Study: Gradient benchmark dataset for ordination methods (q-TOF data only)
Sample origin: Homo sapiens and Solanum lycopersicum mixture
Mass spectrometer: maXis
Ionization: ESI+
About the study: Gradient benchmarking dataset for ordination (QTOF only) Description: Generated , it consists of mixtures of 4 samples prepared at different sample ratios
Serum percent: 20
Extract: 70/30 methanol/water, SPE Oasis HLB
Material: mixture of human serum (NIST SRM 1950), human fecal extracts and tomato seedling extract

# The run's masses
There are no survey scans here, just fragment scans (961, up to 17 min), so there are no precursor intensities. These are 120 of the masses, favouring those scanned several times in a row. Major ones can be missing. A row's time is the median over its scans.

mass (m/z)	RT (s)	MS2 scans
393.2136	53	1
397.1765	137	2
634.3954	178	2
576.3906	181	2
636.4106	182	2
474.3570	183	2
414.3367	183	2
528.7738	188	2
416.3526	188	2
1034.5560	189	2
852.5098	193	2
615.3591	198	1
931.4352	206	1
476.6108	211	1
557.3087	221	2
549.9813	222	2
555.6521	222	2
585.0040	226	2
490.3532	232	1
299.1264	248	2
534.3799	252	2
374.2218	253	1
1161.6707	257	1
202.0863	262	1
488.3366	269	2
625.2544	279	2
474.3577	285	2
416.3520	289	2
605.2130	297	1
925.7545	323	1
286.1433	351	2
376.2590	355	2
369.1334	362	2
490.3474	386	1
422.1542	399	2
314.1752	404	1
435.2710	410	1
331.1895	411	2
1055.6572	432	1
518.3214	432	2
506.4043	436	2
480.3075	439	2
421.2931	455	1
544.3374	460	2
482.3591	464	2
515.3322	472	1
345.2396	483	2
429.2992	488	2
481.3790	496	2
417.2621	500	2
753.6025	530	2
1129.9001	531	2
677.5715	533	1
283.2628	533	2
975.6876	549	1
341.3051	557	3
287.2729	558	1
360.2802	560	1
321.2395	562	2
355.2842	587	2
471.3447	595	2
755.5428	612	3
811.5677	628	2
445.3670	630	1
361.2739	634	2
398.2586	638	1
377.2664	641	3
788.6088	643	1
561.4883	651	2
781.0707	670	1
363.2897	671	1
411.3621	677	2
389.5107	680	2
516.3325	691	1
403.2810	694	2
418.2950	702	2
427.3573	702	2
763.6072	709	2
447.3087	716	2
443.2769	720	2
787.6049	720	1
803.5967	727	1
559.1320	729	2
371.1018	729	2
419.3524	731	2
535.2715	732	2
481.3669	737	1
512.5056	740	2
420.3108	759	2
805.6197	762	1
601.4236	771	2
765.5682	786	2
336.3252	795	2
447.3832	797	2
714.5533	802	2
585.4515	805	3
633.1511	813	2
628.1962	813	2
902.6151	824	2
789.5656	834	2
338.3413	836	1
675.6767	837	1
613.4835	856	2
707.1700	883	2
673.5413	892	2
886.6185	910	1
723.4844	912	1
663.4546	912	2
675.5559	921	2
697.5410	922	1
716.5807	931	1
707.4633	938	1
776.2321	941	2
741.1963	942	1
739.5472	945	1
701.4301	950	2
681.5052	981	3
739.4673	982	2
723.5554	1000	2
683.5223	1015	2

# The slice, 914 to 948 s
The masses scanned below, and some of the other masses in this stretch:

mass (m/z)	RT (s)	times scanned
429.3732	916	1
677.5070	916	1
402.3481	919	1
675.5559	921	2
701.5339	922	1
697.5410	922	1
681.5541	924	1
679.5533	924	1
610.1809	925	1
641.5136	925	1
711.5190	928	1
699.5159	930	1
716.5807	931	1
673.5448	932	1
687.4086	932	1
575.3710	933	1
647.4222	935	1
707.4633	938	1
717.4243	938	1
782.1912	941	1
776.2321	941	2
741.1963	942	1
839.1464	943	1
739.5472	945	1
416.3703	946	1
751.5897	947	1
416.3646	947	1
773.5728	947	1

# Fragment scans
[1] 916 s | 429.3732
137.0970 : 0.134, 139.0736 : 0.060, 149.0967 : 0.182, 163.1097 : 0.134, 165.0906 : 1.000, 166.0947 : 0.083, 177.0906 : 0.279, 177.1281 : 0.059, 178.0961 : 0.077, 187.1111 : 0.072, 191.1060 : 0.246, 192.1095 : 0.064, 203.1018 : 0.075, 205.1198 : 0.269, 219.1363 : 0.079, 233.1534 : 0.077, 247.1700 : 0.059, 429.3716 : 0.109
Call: Ion C29H49O2+, likely [M+H]+ of C29H48O2; structure open.
Assigned peaks:
137.0970: C9H13O+
149.0967: C10H13O+
165.0906: C10H13O2+
177.0906: C11H13O2+
177.1281: C12H17O+
187.1111: C13H15O+
191.1060: C12H15O2+
219.1363: C14H19O2+
233.1534: C15H21O2+
247.1700: C16H23O2+
429.3716: C29H49O2+ (precursor)

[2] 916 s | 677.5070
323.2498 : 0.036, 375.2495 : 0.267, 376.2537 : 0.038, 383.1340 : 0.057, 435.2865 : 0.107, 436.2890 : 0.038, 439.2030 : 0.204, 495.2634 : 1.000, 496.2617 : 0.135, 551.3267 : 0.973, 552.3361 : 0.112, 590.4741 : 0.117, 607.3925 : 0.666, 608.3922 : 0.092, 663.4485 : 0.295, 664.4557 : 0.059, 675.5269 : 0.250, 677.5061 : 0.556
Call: The ion is C37H70N2NaO7+. This ion alone may not settle the call. Some main peaks are unassigned, so the spectrum may be mixed.

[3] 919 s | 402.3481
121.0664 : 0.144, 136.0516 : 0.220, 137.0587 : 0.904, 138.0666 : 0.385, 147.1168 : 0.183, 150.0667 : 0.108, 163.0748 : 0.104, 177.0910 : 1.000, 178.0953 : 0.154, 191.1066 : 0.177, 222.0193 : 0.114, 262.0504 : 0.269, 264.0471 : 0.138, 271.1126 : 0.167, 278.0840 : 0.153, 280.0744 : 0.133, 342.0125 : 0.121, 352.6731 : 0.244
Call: Low-mass fragments fit 147.1168 C11H15+. No formula scored well. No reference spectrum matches.

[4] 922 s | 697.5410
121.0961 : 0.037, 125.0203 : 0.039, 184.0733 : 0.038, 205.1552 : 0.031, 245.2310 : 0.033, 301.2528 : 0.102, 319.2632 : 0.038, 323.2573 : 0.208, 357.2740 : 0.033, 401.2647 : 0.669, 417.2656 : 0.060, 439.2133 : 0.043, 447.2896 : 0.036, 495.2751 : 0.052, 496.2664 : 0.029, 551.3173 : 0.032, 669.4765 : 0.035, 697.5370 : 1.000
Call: Ion C42H74NaO6+, likely [M+Na]+ of C42H74O6; structure open. This ion alone may not settle the call.
Assigned peaks:
125.0203: C4H6NaO3+
205.1552: C12H22NaO+
301.2528: C21H33O+
319.2632: C21H35O2+
357.2740: C22H38NaO2+
417.2656: C25H37O5+
697.5370: C42H74NaO6+ (precursor)

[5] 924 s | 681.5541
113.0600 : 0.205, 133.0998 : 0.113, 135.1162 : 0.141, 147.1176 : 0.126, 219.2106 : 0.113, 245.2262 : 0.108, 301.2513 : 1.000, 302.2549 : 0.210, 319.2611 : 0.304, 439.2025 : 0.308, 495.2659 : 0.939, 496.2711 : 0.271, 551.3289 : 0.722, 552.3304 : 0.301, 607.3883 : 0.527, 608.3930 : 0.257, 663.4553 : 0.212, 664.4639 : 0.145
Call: Low-mass fragments fit 147.1176 C11H15+, 135.1162 C10H15+, 113.0600 C6H9O2+. No formula scored well. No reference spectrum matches.

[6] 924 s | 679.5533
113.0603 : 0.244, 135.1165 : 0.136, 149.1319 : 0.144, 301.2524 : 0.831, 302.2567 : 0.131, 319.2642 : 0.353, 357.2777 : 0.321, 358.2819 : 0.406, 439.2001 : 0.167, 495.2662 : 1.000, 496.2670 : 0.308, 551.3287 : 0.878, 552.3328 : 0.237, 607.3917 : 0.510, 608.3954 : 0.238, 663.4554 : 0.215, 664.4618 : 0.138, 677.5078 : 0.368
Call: Low-mass fragments fit 149.1319 C11H17+, 135.1165 C10H15+, 113.0603 C6H9O2+. No formula scored well. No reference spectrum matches.

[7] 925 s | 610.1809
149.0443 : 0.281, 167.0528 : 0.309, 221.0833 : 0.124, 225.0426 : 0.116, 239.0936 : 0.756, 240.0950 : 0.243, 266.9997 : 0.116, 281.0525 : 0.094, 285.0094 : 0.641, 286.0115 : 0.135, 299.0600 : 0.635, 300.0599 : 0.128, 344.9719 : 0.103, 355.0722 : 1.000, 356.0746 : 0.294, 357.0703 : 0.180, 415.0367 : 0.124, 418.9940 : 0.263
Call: Reads as siloxane background ion.

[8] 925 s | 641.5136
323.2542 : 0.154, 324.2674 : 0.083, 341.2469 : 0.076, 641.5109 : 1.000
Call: Tentative composition C36H69N2O7+. This ion alone may not settle the call.
Assigned peaks:
323.2542: C15H35N2O5+
324.2674: C23H34N+
341.2469: C23H33O2+
641.5109: C36H69N2O7+ (precursor)

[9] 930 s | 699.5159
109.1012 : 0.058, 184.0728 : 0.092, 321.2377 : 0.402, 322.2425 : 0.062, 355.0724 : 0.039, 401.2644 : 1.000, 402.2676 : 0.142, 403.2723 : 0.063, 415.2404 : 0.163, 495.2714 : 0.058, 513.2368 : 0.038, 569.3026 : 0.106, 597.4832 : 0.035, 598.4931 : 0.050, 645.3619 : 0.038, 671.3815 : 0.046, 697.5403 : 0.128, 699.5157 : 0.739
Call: Tentative composition C41H72NaO7+. A better scan would help confirm this.
Assigned peaks:
109.1012: C8H13+
321.2377: C18H34NaO3+
401.2644: C23H38NaO4+
699.5157: C41H72NaO7+ (precursor)

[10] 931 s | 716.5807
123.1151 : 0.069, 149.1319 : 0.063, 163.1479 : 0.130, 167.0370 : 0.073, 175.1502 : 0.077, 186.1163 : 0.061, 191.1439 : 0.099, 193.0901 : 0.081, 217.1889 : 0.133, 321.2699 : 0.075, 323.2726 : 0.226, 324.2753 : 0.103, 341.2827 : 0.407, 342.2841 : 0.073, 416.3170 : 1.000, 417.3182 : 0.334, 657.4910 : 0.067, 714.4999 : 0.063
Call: Tentative composition C44H78NO6+.
Assigned peaks:
149.1319: C11H17+
163.1479: C12H19+
191.1439: C13H19O+
323.2726: C24H35+
341.2827: C24H37O+
416.3170: C26H42NO3+

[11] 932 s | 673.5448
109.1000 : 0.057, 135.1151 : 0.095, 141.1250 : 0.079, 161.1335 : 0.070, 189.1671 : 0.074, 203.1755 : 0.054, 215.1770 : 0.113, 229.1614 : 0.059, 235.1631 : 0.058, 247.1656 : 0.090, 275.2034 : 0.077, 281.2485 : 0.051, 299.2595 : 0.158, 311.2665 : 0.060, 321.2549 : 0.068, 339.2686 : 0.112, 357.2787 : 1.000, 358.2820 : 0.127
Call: Ion C42H73O6+, likely [M+H]+ of C42H72O6; structure open. A better scan would help confirm this.
Assigned peaks:
109.1000: C8H13+
281.2485: C18H33O2+
299.2595: C18H35O3+
321.2549: C24H33+
339.2686: C24H35O+
357.2787: C24H37O2+

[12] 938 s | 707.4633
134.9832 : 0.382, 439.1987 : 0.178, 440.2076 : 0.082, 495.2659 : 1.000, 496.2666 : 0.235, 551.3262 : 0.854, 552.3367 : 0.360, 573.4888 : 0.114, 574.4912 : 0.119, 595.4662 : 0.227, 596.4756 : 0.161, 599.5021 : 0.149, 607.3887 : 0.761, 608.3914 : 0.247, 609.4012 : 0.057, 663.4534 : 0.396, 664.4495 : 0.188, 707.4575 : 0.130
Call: Tentative composition C38H69NaO8P+. A better scan would help confirm this. Some main peaks are unassigned, so the spectrum may be mixed.

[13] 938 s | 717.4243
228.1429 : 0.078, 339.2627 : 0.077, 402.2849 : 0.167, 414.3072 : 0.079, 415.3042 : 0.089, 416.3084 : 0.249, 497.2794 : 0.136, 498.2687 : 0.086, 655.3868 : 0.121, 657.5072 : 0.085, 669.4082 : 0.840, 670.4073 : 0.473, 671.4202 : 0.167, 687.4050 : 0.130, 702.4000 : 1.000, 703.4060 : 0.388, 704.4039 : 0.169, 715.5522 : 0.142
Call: Mass differences fit CH2O2 to 671.4202. Ranked ion formulas (unconfirmed): C46H57N2O5+ 0.15. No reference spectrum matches.

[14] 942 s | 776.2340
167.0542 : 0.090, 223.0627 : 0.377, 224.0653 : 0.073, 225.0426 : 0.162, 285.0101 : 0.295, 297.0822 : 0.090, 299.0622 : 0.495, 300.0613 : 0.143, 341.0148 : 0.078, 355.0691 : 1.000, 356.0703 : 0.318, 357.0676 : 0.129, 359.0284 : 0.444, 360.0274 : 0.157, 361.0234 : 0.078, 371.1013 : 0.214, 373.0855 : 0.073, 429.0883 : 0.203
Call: Reads as siloxane background ion.

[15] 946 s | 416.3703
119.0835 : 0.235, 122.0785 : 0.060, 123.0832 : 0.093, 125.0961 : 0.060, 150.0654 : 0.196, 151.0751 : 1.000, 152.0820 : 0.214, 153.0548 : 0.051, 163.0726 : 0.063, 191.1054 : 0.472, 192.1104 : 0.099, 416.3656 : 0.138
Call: Ranked ion formulas (unconfirmed): C24H50NO4+ 0.15. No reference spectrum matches.

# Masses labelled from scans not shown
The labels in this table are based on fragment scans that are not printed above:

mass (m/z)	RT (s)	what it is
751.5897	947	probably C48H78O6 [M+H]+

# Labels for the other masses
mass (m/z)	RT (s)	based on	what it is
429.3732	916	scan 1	probably C29H48O2 [M+H]+
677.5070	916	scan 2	probably C37H70N2NaO7+ (the spectrum may be mixed)
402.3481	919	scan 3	unknown
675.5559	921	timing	probably [M+H]+ of the molecule that gives 697.5410 (C42H74O6)
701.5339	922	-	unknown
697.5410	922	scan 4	probably C42H74O6 [M+Na]+
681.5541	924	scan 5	unknown
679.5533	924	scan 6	unknown
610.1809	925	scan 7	probably a siloxane background ion
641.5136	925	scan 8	tentatively C36H69N2O7+
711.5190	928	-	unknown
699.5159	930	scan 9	tentatively C41H72NaO7+
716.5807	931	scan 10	tentatively C44H78NO6+
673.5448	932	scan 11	probably C42H72O6 [M+H]+
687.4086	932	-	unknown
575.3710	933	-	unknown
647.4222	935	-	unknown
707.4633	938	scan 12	tentatively C38H69NaO8P+ (the spectrum may be mixed)
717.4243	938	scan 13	unknown
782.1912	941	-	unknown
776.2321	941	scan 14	probably a siloxane background ion
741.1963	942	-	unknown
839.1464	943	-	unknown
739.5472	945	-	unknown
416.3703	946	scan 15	unknown
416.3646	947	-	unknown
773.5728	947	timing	probably [M+Na]+ of the molecule that gives 751.5897 (C48H78O6)

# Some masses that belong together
- At 922 s, 2 masses probably come from one molecule, C42H74O6: 697.5410 [M+Na]+ and 675.5559 [M+H]+.
- At 947 s, 2 masses probably come from one molecule, C48H78O6: 751.5897 [M+H]+ and 773.5728 [M+Na]+.